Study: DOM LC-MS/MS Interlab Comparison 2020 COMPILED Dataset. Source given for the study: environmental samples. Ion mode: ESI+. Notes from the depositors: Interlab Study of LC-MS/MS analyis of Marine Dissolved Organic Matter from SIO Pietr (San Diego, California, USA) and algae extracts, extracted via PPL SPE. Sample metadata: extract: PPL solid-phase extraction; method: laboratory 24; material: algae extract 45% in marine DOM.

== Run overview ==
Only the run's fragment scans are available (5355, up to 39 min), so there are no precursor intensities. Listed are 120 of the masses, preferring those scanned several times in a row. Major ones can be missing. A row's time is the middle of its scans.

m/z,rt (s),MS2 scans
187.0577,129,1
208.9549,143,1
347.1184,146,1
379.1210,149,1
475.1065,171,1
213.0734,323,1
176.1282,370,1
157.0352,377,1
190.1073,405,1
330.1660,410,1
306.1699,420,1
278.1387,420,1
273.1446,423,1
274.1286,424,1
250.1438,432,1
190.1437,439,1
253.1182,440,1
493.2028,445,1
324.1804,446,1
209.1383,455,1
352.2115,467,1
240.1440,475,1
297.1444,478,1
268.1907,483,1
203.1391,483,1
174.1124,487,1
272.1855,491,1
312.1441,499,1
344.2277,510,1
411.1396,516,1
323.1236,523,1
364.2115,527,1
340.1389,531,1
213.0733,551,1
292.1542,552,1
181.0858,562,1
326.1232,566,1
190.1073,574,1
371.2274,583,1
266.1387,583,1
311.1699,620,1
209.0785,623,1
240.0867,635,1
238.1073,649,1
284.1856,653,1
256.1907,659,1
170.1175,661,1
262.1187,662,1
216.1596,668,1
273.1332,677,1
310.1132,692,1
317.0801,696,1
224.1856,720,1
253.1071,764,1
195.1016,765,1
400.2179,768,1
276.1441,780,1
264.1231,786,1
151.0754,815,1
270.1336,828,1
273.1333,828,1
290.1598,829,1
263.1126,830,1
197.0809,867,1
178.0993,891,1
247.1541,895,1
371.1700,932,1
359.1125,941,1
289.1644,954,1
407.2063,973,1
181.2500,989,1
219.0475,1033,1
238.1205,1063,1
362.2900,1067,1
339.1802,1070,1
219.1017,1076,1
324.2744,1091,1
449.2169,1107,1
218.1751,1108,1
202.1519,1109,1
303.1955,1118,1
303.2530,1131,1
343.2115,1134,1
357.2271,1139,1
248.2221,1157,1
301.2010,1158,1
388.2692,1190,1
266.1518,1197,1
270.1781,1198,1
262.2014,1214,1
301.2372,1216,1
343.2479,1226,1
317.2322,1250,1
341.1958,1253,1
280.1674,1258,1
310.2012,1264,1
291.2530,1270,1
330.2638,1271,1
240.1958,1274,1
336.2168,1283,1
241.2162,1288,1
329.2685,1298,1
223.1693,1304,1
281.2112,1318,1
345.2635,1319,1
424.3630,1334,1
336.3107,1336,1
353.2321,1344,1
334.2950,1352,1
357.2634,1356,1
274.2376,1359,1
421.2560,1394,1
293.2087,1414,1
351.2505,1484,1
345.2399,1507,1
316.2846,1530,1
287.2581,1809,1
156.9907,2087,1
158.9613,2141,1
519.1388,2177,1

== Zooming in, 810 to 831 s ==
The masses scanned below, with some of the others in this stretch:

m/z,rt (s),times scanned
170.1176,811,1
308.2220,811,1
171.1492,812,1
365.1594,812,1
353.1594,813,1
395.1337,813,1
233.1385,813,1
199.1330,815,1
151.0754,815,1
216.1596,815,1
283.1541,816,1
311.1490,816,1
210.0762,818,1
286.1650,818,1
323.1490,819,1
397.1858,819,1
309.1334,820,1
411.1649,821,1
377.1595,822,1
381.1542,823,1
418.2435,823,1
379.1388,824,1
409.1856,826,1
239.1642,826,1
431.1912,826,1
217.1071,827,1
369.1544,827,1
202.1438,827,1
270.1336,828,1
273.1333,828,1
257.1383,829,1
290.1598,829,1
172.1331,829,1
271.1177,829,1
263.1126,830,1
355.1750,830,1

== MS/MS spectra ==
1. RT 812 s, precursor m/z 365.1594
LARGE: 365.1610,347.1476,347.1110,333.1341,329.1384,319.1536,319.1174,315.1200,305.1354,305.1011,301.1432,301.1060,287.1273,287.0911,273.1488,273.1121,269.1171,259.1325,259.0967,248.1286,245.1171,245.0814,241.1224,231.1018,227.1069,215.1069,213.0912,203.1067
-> C19H25O7+; most likely C19H24O7 as [M+H]+. No structure assigned. Estimated probability 0.94.
Annotated peaks:
- 203.1067: C13H15O2+
- 213.0912: C14H13O2+
- 215.1069: C14H15O2+
- 227.1069: C15H15O2+
- 231.1018: C14H15O3+
- 241.1224: C16H17O2+
- 245.0814: C14H13O4+
- 245.1171: C15H17O3+
- 259.0967: C15H15O4+
- 259.1325: C16H19O3+
- 269.1171: C17H17O3+
- 273.1121: C16H17O4+ (loss of C3H8O3)
- 273.1488: C17H21O3+ (loss of C2H4O4)
- 287.0911: C16H15O5+
- 287.1273: C17H19O4+ (loss of C2H6O3)
- 301.1432: C18H21O4+ (loss of CH2O2 + H2O)
- 319.1174: C17H19O6+ (loss of C2H6O)
- 319.1536: C18H23O5+ (loss of CH2O2)
- 329.1384: C19H21O5+ (loss of 2 H2O)
- 333.1341: C18H21O6+ (loss of CH4O)
- 365.1610: precursor

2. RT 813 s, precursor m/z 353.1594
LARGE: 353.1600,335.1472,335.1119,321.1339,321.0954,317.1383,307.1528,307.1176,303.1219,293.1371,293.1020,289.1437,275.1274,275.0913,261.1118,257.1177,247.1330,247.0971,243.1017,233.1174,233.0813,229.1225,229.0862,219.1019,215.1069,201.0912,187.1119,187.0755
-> C18H25O7+; most likely C18H24O7 as [M+H]+. No structure assigned. Estimated probability 0.93.
Annotated peaks:
- 187.0755: C12H11O2+
- 187.1119: C13H15O+
- 201.0912: C13H13O2+
- 215.1069: C14H15O2+
- 219.1019: C13H15O3+
- 229.1225: C15H17O2+
- 233.0813: C13H13O4+
- 233.1174: C14H17O3+
- 243.1017: C15H15O3+
- 247.0971: C14H15O4+
- 247.1330: C15H19O3+
- 257.1177: C16H17O3+
- 261.1118: C15H17O4+ (loss of C3H8O3)
- 275.0913: C15H15O5+
- 275.1274: C16H19O4+ (loss of C2H6O3)
- 289.1437: C17H21O4+ (loss of CH2O2 + H2O)
- 293.1020: C15H17O6+ (loss of C3H8O)
- 307.1176: C16H19O6+ (loss of C2H6O)
- 317.1383: C18H21O5+ (loss of 2 H2O)
- 321.1339: C17H21O6+ (loss of CH4O)
- 353.1600: precursor

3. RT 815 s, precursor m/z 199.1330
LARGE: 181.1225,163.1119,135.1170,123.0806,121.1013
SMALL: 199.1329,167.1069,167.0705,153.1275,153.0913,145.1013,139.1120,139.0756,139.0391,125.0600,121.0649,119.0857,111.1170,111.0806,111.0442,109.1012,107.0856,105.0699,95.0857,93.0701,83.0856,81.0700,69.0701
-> Composition C11H19O3+; not identified further. Estimated probability 1.00.
Annotated peaks:
- 69.0701: C5H9+
- 81.0700: C6H9+
- 83.0856: C6H11+
- 93.0701: C7H9+
- 95.0857: C7H11+
- 105.0699: C8H9+
- 107.0856: C8H11+ (loss of C3H8O3)
- 109.1012: C8H13+ (loss of C3H6O3)
- 111.0442: C6H7O2+ (loss of C5H12O)
- 111.0806: C7H11O+ (loss of C4H8O2)
- 111.1170: C8H15+ (loss of C3H4O3)
- 119.0857: C9H11+
- 121.0649: C8H9O+
- 121.1013: C9H13+ (loss of C2H6O3)
- 123.0806: C8H11O+ (loss of C3H8O2)
- 125.0600: C7H9O2+ (loss of C4H10O)
- 135.1170: C10H15+ (loss of CH2O2 + H2O)
- 139.0756: C8H11O2+ (loss of C3H8O)
- 139.1120: C9H15O+ (loss of C2H4O2)
- 145.1013: C11H13+ (loss of 3 H2O)
- 153.0913: C9H13O2+ (loss of C2H6O)
- 153.1275: C10H17O+ (loss of CH2O2)
- 163.1119: C11H15O+ (loss of 2 H2O)
- 167.1069: C10H15O2+ (loss of CH4O)
- 181.1225: C11H17O2+ (loss of H2O)
- 199.1329: precursor

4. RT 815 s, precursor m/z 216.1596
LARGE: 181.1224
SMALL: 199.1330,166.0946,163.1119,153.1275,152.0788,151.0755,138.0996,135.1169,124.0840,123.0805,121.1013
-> C11H22NO3+; most likely C11H18O3 as [M+NH4]+. No structure assigned. Estimated probability 0.94.
Possible structures for C11H18O3 [M+NH4]+ (probability):
- 5-(6-oxoheptyl)oxolan-2-one, CC(=O)CCCCCC1CCC(=O)O1 (30%)
- undecane-2,5,10-trione, CC(=O)CCCCC(=O)CCC(C)=O (12%)
- CC(=O)CCCCC1OC(=O)CC1C (in silico) (4%)
- none of these (54%)
Annotated peaks:
- 121.1013: C9H13+
- 123.0805: C8H11O+
- 135.1169: C10H15+
- 153.1275: C10H17O+ (loss of CH5NO2)
- 163.1119: C11H15O+ (loss of 2 H2O + NH3)
- 181.1224: C11H17O2+ (loss of H2O + NH3)
- 199.1330: C11H19O3+ (loss of NH3)

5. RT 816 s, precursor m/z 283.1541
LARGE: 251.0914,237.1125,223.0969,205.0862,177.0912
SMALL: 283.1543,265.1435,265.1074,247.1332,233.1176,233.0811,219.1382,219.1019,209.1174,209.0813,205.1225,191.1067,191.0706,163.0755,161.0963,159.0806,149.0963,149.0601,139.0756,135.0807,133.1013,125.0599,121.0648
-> C15H23O5+; most likely C15H22O5 as [M+H]+. No structure assigned. Estimated probability 0.94.
Annotated peaks:
- 121.0648: C8H9O+
- 125.0599: C7H9O2+
- 133.1013: C10H13+
- 135.0807: C9H11O+
- 139.0756: C8H11O2+
- 149.0601: C9H9O2+
- 149.0963: C10H13O+
- 161.0963: C11H13O+
- 163.0755: C10H11O2+
- 177.0912: C11H13O2+
- 191.1067: C12H15O2+ (loss of C3H8O3)
- 205.0862: C12H13O3+
- 205.1225: C13H17O2+ (loss of C2H6O3)
- 209.0813: C11H13O4+ (loss of C4H10O)
- 209.1174: C12H17O3+ (loss of C3H6O2)
- 219.1019: C13H15O3+
- 219.1382: C14H19O2+ (loss of CH2O2 + H2O)
- 223.0969: C12H15O4+ (loss of C3H8O)
- 233.1176: C14H17O3+
- 237.1125: C13H17O4+ (loss of C2H6O)
- 247.1332: C15H19O3+ (loss of 2 H2O)
- 265.1435: C15H21O4+ (loss of H2O)
- 283.1543: precursor

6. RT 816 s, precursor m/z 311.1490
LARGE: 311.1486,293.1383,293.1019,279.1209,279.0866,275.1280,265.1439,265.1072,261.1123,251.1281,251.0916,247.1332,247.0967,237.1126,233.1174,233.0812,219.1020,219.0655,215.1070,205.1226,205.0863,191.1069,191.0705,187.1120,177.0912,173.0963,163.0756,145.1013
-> C16H23O6+; most likely C16H22O6 as [M+H]+. No structure assigned. Estimated probability 0.97.
Annotated peaks:
- 145.1013: C11H13+
- 163.0756: C10H11O2+
- 173.0963: C12H13O+
- 177.0912: C11H13O2+
- 187.1120: C13H15O+
- 191.0705: C11H11O3+
- 191.1069: C12H15O2+
- 205.0863: C12H13O3+
- 205.1226: C13H17O2+
- 215.1070: C14H15O2+
- 219.1020: C13H15O3+ (loss of C3H8O3)
- 233.0812: C13H13O4+
- 233.1174: C14H17O3+ (loss of C2H6O3)
- 237.1126: C13H17O4+ (loss of C3H6O2)
- 247.0967: C14H15O4+
- 247.1332: C15H19O3+ (loss of CH2O2 + H2O)
- 251.0916: C13H15O5+ (loss of C3H8O)
- 251.1281: C14H19O4+ (loss of C2H4O2)
- 261.1123: C15H17O4+
- 265.1072: C14H17O5+ (loss of C2H6O)
- 265.1439: C15H21O4+ (loss of CH2O2)
- 275.1280: C16H19O4+ (loss of 2 H2O)
- 293.1383: C16H21O5+ (loss of H2O)
- 311.1486: precursor

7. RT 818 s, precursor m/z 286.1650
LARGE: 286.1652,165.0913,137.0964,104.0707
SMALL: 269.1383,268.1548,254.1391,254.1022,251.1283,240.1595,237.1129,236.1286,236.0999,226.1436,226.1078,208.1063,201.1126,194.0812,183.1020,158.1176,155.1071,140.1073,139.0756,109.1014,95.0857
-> Composition C14H24NO5+; not identified further. Estimated probability 0.99.
Annotated peaks:
- 95.0857: C7H11+
- 104.0707: C4H10NO2+
- 109.1014: C8H13+
- 137.0964: C9H13O+
- 139.0756: C8H11O2+
- 140.1073: C8H14NO+
- 155.1071: C9H15O2+
- 158.1176: C8H16NO2+
- 165.0913: C10H13O2+
- 183.1020: C10H15O3+
- 201.1126: C10H17O4+ (loss of C4H7NO)
- 226.1078: C11H16NO4+ (loss of C3H8O)
- 226.1436: C12H20NO3+ (loss of C2H4O2)
- 236.1286: C13H18NO3+
- 237.1129: C13H17O4+
- 240.1595: C13H22NO3+ (loss of CH2O2)
- 251.1283: C14H19O4+ (loss of H2O + NH3)
- 254.1391: C13H20NO4+ (loss of CH4O)
- 268.1548: C14H22NO4+ (loss of H2O)
- 269.1383: C14H21O5+ (loss of NH3)
- 286.1652: precursor

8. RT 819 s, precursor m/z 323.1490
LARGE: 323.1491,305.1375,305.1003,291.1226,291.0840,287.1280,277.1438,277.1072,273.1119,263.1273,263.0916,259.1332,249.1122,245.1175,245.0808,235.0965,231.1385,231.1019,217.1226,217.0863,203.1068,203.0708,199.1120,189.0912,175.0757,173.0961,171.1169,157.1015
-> C17H23O6+; most likely C17H22O6 as [M+H]+. No structure assigned. Estimated probability 0.86.
Annotated peaks:
- 157.1015: C12H13+
- 171.1169: C13H15+
- 173.0961: C12H13O+
- 175.0757: C11H11O2+
- 189.0912: C12H13O2+
- 199.1120: C14H15O+
- 203.0708: C12H11O3+
- 203.1068: C13H15O2+
- 217.0863: C13H13O3+
- 217.1226: C14H17O2+
- 231.1019: C14H15O3+ (loss of C3H8O3)
- 231.1385: C15H19O2+ (loss of C2H4O4)
- 235.0965: C13H15O4+ (loss of C4H8O2)
- 245.0808: C14H13O4+
- 245.1175: C15H17O3+ (loss of C2H6O3)
- 249.1122: C14H17O4+ (loss of C3H6O2)
- 259.1332: C16H19O3+ (loss of CH2O2 + H2O)
- 263.0916: C14H15O5+ (loss of C3H8O)
- 263.1273: C15H19O4+ (loss of C2H4O2)
- 273.1119: C16H17O4+
- 277.1072: C15H17O5+ (loss of C2H6O)
- 277.1438: C16H21O4+ (loss of CH2O2)
- 287.1280: C17H19O4+ (loss of 2 H2O)
- 291.1226: C16H19O5+ (loss of CH4O)
- 323.1491: precursor

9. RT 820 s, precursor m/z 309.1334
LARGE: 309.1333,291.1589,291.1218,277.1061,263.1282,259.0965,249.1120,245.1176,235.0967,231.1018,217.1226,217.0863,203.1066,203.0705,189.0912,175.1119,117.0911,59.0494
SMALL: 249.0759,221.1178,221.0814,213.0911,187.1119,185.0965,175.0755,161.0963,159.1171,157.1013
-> C16H21O6+; most likely C16H20O6 as [M+H]+. No structure assigned. Estimated probability 0.88.
Annotated peaks:
- 59.0494: C3H7O+
- 117.0911: C6H13O2+
- 157.1013: C12H13+
- 159.1171: C12H15+
- 161.0963: C11H13O+
- 175.0755: C11H11O2+
- 175.1119: C12H15O+
- 185.0965: C13H13O+
- 187.1119: C13H15O+
- 189.0912: C12H13O2+
- 203.0705: C12H11O3+
- 203.1066: C13H15O2+
- 213.0911: C14H13O2+
- 217.0863: C13H13O3+ (loss of C3H8O3)
- 217.1226: C14H17O2+ (loss of C2H4O4)
- 221.0814: C12H13O4+ (loss of C4H8O2)
- 221.1178: C13H17O3+ (loss of C3H4O3)
- 231.1018: C14H15O3+ (loss of C2H6O3)
- 235.0967: C13H15O4+ (loss of C3H6O2)
- 245.1176: C15H17O3+ (loss of CH2O2 + H2O)
- 249.0759: C13H13O5+ (loss of C3H8O)
- 249.1120: C14H17O4+ (loss of C2H4O2)
- 259.0965: C15H15O4+
- 263.1282: C15H19O4+ (loss of CH2O2)
- 309.1333: precursor

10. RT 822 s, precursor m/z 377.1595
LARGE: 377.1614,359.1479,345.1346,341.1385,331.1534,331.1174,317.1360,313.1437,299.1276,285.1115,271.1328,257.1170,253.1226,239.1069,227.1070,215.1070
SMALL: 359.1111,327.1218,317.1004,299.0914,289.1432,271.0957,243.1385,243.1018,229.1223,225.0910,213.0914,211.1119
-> C20H25O7+; most likely C20H24O7 as [M+H]+. No structure assigned. Estimated probability 0.76.
Annotated peaks:
- 211.1119: C15H15O+
- 213.0914: C14H13O2+
- 215.1070: C14H15O2+
- 225.0910: C15H13O2+
- 227.1070: C15H15O2+
- 229.1223: C15H17O2+
- 239.1069: C16H15O2+
- 243.1018: C15H15O3+
- 243.1385: C16H19O2+
- 253.1226: C17H17O2+
- 257.1170: C16H17O3+
- 271.0957: C16H15O4+
- 271.1328: C17H19O3+
- 285.1115: C17H17O4+ (loss of C3H8O3)
- 289.1432: C17H21O4+ (loss of C3H4O3)
- 299.0914: C17H15O5+
- 299.1276: C18H19O4+ (loss of C2H6O3)
- 313.1437: C19H21O4+ (loss of CH2O2 + H2O)
- 331.1174: C18H19O6+ (loss of C2H6O)
- 331.1534: C19H23O5+ (loss of CH2O2)
- 341.1385: C20H21O5+ (loss of 2 H2O)
- 377.1614: precursor

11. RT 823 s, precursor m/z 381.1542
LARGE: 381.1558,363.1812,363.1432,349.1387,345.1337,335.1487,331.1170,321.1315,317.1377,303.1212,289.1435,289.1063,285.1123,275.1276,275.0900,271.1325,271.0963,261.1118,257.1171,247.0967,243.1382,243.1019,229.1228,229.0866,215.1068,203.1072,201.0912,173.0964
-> C19H25O8+; most likely C19H24O8 as [M+H]+. No structure assigned. Estimated probability 0.89.
Annotated peaks:
- 173.0964: C12H13O+
- 201.0912: C13H13O2+
- 203.1072: C13H15O2+
- 215.1068: C14H15O2+
- 229.0866: C14H13O3+
- 229.1228: C15H17O2+
- 243.1019: C15H15O3+
- 243.1382: C16H19O2+
- 247.0967: C14H15O4+
- 257.1171: C16H17O3+
- 261.1118: C15H17O4+
- 271.0963: C16H15O4+
- 271.1325: C17H19O3+
- 275.1276: C16H19O4+
- 285.1123: C17H17O4+
- 289.1435: C17H21O4+ (loss of C2H4O4)
- 317.1377: C18H21O5+ (loss of CH2O2 + H2O)
- 331.1170: C18H19O6+
- 335.1487: C18H23O6+ (loss of CH2O2)
- 345.1337: C19H21O6+ (loss of 2 H2O)
- 363.1432: C19H23O7+ (loss of H2O)
- 381.1558: precursor

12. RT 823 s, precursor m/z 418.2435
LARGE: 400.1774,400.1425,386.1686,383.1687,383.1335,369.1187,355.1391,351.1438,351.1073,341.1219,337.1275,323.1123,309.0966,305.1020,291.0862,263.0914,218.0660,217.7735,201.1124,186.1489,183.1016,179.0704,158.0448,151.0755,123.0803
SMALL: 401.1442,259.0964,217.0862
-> Small ions: 158.0448 C6H8NO4+, 151.0755 C9H11O2+, 123.0803 C8H11O+.

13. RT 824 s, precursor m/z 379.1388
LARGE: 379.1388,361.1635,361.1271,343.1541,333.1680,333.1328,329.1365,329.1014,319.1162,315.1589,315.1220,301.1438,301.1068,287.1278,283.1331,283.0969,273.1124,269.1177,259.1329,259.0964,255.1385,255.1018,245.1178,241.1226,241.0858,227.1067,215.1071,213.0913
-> C19H23O8+; most likely C19H22O8 as [M+H]+. No structure assigned. Estimated probability 0.72.
Annotated peaks:
- 213.0913: C14H13O2+
- 215.1071: C14H15O2+
- 227.1067: C15H15O2+
- 241.0858: C15H13O3+
- 241.1226: C16H17O2+
- 245.1178: C15H17O3+
- 255.1018: C16H15O3+
- 255.1385: C17H19O2+
- 259.0964: C15H15O4+
- 259.1329: C16H19O3+
- 269.1177: C17H17O3+
- 273.1124: C16H17O4+
- 283.0969: C17H15O4+
- 283.1331: C18H19O3+ (loss of CH4O5)
- 287.1278: C17H19O4+ (loss of C2H4O4)
- 301.1068: C17H17O5+ (loss of C2H6O3)
- 301.1438: C18H21O4+ (loss of CH2O4)
- 315.1220: C18H19O5+ (loss of CH2O2 + H2O)
- 329.1014: C18H17O6+
- 333.1328: C18H21O6+ (loss of CH2O2)
- 379.1388: precursor

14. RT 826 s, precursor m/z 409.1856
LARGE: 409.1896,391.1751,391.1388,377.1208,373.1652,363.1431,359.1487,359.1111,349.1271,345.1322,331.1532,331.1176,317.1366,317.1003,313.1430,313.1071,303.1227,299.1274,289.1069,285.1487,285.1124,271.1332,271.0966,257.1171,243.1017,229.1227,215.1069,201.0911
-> C21H29O8+; most likely C21H28O8 as [M+H]+. No structure assigned. Estimated probability 0.89.
Annotated peaks:
- 201.0911: C13H13O2+
- 215.1069: C14H15O2+
- 229.1227: C15H17O2+
- 243.1017: C15H15O3+
- 257.1171: C16H17O3+
- 271.1332: C17H19O3+
- 285.1487: C18H21O3+
- 289.1069: C16H17O5+
- 299.1274: C18H19O4+
- 303.1227: C17H19O5+
- 313.1071: C18H17O5+
- 313.1430: C19H21O4+
- 331.1176: C18H19O6+
- 359.1487: C20H23O6+
- 363.1431: C19H23O7+ (loss of C2H6O)
- 373.1652: C21H25O6+ (loss of 2 H2O)
- 391.1751: C21H27O7+ (loss of H2O)
- 409.1896: precursor

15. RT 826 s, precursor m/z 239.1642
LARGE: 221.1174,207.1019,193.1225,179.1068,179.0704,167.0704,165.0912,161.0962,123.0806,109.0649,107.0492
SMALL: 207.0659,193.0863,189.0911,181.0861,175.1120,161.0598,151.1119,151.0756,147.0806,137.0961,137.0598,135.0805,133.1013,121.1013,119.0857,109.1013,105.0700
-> C14H23O3+; most likely C14H22O3 as [M+H]+. No structure assigned. Estimated probability 0.85.
Annotated peaks:
- 105.0700: C8H9+
- 107.0492: C7H7O+
- 109.0649: C7H9O+
- 109.1013: C8H13+
- 119.0857: C9H11+
- 121.1013: C9H13+
- 123.0806: C8H11O+
- 133.1013: C10H13+
- 135.0805: C9H11O+
- 137.0598: C8H9O2+
- 137.0961: C9H13O+
- 151.0756: C9H11O2+ (loss of C5H12O)
- 151.1119: C10H15O+ (loss of C4H8O2)
- 161.0962: C11H13O+
- 165.0912: C10H13O2+ (loss of C4H10O)
- 167.0704: C9H11O3+ (loss of C5H12)
- 175.1120: C12H15O+
- 179.1068: C11H15O2+ (loss of C3H8O)
- 181.0861: C10H13O3+ (loss of C4H10)
- 193.1225: C12H17O2+ (loss of C2H6O)

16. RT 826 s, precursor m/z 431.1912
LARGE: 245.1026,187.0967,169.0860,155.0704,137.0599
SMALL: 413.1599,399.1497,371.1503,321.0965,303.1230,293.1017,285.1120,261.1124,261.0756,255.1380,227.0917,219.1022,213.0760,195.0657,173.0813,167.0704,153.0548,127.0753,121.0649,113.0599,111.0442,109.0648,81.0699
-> Ion formula probably C20H31O10+. Estimated probability 0.90.
Annotated peaks:
- 81.0699: C6H9+
- 109.0648: C7H9O+
- 111.0442: C6H7O2+
- 113.0599: C6H9O2+
- 121.0649: C8H9O+
- 127.0753: C7H11O2+
- 137.0599: C8H9O2+
- 153.0548: C8H9O3+
- 155.0704: C8H11O3+
- 167.0704: C9H11O3+
- 169.0860: C9H13O3+
- 173.0813: C8H13O4+
- 187.0967: C9H15O4+
- 195.0657: C10H11O4+
- 213.0760: C10H13O5+
- 219.1022: C13H15O3+
- 227.0917: C11H15O5+
- 245.1026: C11H17O6+
- 255.1380: C17H19O2+
- 285.1120: C17H17O4+
- 303.1230: C17H19O5+

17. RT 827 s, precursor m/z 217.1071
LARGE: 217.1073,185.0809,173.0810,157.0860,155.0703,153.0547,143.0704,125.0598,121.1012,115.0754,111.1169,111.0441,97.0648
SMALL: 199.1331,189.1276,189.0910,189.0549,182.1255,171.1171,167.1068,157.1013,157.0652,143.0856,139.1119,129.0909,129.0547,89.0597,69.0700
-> Ion formula probably C10H17O5+. Estimated probability 0.70.
Annotated peaks:
- 69.0700: C5H9+
- 89.0597: C4H9O2+
- 97.0648: C6H9O+
- 111.0441: C6H7O2+
- 111.1169: C8H15+
- 115.0754: C6H11O2+
- 121.1012: C9H13+ (loss of CH4O5)
- 125.0598: C7H9O2+ (loss of C3H8O3)
- 129.0547: C6H9O3+ (loss of C4H8O2)
- 129.0909: C7H13O2+ (loss of C3H4O3)
- 139.1119: C9H15O+ (loss of CH2O4)
- 143.0704: C7H11O3+ (loss of C3H6O2)
- 153.0547: C8H9O3+
- 155.0703: C8H11O3+ (loss of C2H6O2)
- 157.0860: C8H13O3+ (loss of C2H4O2)
- 173.0810: C8H13O4+ (loss of C2H4O)
- 185.0809: C9H13O4+ (loss of CH4O)
- 217.1073: precursor

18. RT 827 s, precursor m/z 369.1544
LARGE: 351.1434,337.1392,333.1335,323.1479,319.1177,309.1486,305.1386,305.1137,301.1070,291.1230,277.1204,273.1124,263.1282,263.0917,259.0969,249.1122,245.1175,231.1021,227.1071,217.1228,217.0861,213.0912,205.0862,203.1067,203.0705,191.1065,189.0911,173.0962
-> C18H25O8+; most likely C18H24O8 as [M+H]+. No structure assigned. Estimated probability 0.86.
Annotated peaks:
- 173.0962: C12H13O+
- 189.0911: C12H13O2+
- 191.1065: C12H15O2+
- 203.0705: C12H11O3+
- 203.1067: C13H15O2+
- 205.0862: C12H13O3+
- 217.0861: C13H13O3+
- 217.1228: C14H17O2+
- 227.1071: C15H15O2+
- 231.1021: C14H15O3+
- 245.1175: C15H17O3+
- 249.1122: C14H17O4+
- 259.0969: C15H15O4+
- 263.0917: C14H15O5+
- 263.1282: C15H19O4+
- 273.1124: C16H17O4+
- 291.1230: C16H19O5+ (loss of C2H6O3)
- 301.1070: C17H17O5+
- 305.1386: C17H21O5+ (loss of CH2O2 + H2O)
- 319.1177: C17H19O6+
- 333.1335: C18H21O6+ (loss of 2 H2O)
- 351.1434: C18H23O7+ (loss of H2O)

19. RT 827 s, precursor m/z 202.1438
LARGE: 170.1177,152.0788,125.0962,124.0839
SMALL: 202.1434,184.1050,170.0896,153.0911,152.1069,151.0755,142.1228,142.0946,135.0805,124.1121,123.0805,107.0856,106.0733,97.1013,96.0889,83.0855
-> C10H20NO3+; most likely C10H19NO3 as [M+H]+. No structure assigned. Estimated probability 0.75.
Possible structures for C10H19NO3 [M+H]+ (probability):
- methyl 9-amino-9-oxononanoate, COC(=O)CCCCCCCC(N)=O (27%)
- none of these (73%)
Annotated peaks:
- 83.0855: C6H11+
- 97.1013: C7H13+
- 107.0856: C8H11+
- 123.0805: C8H11O+
- 124.1121: C8H14N+ (loss of C2H6O3)
- 125.0962: C8H13O+ (loss of C2H7NO2)
- 135.0805: C9H11O+
- 142.1228: C8H16NO+ (loss of C2H4O2)
- 152.1069: C9H14NO+
- 153.0911: C9H13O2+
- 170.1177: C9H16NO2+ (loss of CH4O)
- 202.1434: precursor

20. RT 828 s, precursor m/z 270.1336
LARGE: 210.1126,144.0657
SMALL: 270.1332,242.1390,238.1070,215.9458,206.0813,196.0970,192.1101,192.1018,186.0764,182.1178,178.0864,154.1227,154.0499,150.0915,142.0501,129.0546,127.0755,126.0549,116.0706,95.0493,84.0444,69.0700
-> Composition C13H20NO5+; not identified further. Estimated probability 0.99. Likely class: Carboxylic acids and derivatives.
Annotated peaks:
- 84.0444: C4H6NO+
- 95.0493: C6H7O+
- 126.0549: C6H8NO2+
- 127.0755: C7H11O2+
- 129.0546: C6H9O3+
- 142.0501: C6H8NO3+
- 144.0657: C6H10NO3+
- 150.0915: C9H12NO+
- 154.0499: C7H8NO3+
- 178.0864: C10H12NO2+ (loss of C3H8O3)
- 182.1178: C10H16NO2+ (loss of C3H4O3)
- 186.0764: C8H12NO4+ (loss of C5H8O)
- 192.1018: C11H14NO2+ (loss of C2H6O3)
- 196.0970: C10H14NO3+ (loss of C3H6O2)
- 210.1126: C11H16NO3+ (loss of C2H4O2)
- 238.1070: C12H16NO4+ (loss of CH4O)
- 242.1390: C12H20NO4+ (loss of CO)
- 270.1332: precursor

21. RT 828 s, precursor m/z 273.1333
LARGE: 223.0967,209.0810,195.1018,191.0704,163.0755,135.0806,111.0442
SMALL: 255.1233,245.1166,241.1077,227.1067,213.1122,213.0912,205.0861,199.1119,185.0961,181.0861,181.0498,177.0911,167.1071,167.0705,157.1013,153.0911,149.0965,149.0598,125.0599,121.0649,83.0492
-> C13H21O6+; most likely C13H20O6 as [M+H]+. No structure assigned. Estimated probability 0.93.
Annotated peaks:
- 111.0442: C6H7O2+
- 121.0649: C8H9O+
- 125.0599: C7H9O2+
- 135.0806: C9H11O+
- 149.0598: C9H9O2+
- 153.0911: C9H13O2+
- 157.1013: C12H13+
- 163.0755: C10H11O2+
- 167.0705: C9H11O3+
- 167.1071: C10H15O2+
- 177.0911: C11H13O2+
- 181.0861: C10H13O3+ (loss of C3H8O3)
- 191.0704: C11H11O3+
- 195.1018: C11H15O3+ (loss of C2H6O3)
- 209.0810: C11H13O4+
- 213.1122: C11H17O4+ (loss of C2H4O2)
- 223.0967: C12H15O4+
- 241.1077: C12H17O5+ (loss of CH4O)
- 255.1233: C13H19O5+ (loss of H2O)

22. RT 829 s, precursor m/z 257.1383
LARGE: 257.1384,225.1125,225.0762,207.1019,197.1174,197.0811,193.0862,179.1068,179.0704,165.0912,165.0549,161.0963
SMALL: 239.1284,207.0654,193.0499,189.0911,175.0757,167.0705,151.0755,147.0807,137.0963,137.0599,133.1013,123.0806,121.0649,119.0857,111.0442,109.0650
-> C13H21O5+; most likely C13H20O5 as [M+H]+. No structure assigned. Estimated probability 0.85.
Annotated peaks:
- 109.0650: C7H9O+
- 111.0442: C6H7O2+
- 119.0857: C9H11+
- 121.0649: C8H9O+
- 123.0806: C8H11O+
- 133.1013: C10H13+
- 137.0599: C8H9O2+
- 137.0963: C9H13O+
- 147.0807: C10H11O+
- 151.0755: C9H11O2+
- 161.0963: C11H13O+
- 165.0912: C10H13O2+ (loss of C3H8O3)
- 167.0705: C9H11O3+ (loss of C4H10O2)
- 175.0757: C11H11O2+
- 179.0704: C10H11O3+
- 179.1068: C11H15O2+ (loss of C2H6O3)
- 189.0911: C12H13O2+
- 193.0862: C11H13O3+
- 197.0811: C10H13O4+ (loss of C3H8O)
- 197.1174: C11H17O3+ (loss of C2H4O2)
- 207.1019: C12H15O3+
- 225.1125: C12H17O4+ (loss of CH4O)
- 239.1284: C13H19O4+ (loss of H2O)
- 257.1384: precursor

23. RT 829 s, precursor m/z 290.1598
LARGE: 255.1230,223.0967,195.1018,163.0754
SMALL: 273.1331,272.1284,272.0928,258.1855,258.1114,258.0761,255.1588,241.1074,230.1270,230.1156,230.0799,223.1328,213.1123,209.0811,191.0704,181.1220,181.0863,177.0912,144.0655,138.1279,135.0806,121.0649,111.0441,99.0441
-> Appears at about the same time as scan 21, and the two masses fit one molecule, C13H20O6, as [M+H]+ there and [M+NH4]+ here. So this ion is probably C13H24NO6+.
Annotated peaks:
- 99.0441: C5H7O2+
- 111.0441: C6H7O2+
- 121.0649: C8H9O+
- 135.0806: C9H11O+
- 163.0754: C10H11O2+
- 177.0912: C11H13O2+
- 181.0863: C10H13O3+
- 191.0704: C11H11O3+
- 195.1018: C11H15O3+
- 209.0811: C11H13O4+
- 213.1123: C11H17O4+ (loss of C2H7NO2)
- 223.0967: C12H15O4+
- 241.1074: C12H17O5+
- 255.1230: C13H19O5+ (loss of H2O + NH3)
- 273.1331: C13H21O6+ (loss of NH3)

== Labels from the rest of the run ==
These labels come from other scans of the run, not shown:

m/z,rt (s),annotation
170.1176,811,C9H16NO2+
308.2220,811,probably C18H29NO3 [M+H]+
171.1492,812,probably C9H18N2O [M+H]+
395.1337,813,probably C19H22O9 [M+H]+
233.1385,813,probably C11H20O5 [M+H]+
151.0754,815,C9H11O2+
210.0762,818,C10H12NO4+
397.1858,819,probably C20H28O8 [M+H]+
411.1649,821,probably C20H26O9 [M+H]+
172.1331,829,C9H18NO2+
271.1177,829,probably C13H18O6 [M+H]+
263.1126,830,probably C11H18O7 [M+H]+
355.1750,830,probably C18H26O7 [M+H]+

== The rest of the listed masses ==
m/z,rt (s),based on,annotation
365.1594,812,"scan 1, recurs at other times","probably C19H24O7 [M+H]+ (perhaps background, or a peak's tail)"
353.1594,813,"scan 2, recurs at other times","probably C18H24O7 [M+H]+ (perhaps background, or a peak's tail)"
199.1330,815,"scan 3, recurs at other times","C11H19O3+ (perhaps background, or a peak's tail)"
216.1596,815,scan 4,probably C11H18O3 [M+NH4]+
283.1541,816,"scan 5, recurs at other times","probably C15H22O5 [M+H]+ (perhaps background, or a peak's tail)"
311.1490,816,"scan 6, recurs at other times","probably C16H22O6 [M+H]+ (perhaps background, or a peak's tail)"
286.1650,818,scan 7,C14H24NO5+
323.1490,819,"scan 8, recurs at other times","probably C17H22O6 [M+H]+ (perhaps background, or a peak's tail)"
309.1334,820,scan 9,probably C16H20O6 [M+H]+
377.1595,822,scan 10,probably C20H24O7 [M+H]+
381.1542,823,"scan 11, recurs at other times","probably C19H24O8 [M+H]+ (perhaps background, or a peak's tail)"
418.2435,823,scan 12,no label
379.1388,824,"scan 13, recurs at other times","probably C19H22O8 [M+H]+ (perhaps background, or a peak's tail)"
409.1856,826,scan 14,probably C21H28O8 [M+H]+
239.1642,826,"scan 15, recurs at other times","probably C14H22O3 [M+H]+ (perhaps background, or a peak's tail)"
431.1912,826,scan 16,tentatively C20H31O10+
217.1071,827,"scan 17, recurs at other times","tentatively C10H17O5+ (perhaps background, or a peak's tail)"
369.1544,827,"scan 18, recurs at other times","probably C18H24O8 [M+H]+ (perhaps background, or a peak's tail)"
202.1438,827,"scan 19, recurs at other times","probably C10H19NO3 [M+H]+ (perhaps background, or a peak's tail)"
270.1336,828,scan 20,C13H20NO5+
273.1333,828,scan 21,probably C13H20O6 [M+H]+
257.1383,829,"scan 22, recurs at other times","probably C13H20O5 [M+H]+ (perhaps background, or a peak's tail)"
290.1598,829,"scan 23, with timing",probably [M+NH4]+ of the molecule that gives 273.1333 (C13H20O6)

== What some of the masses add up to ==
- At 828 s, 2 masses probably come from one molecule, C13H20O6: 273.1333 [M+H]+ and 290.1598 [M+NH4]+.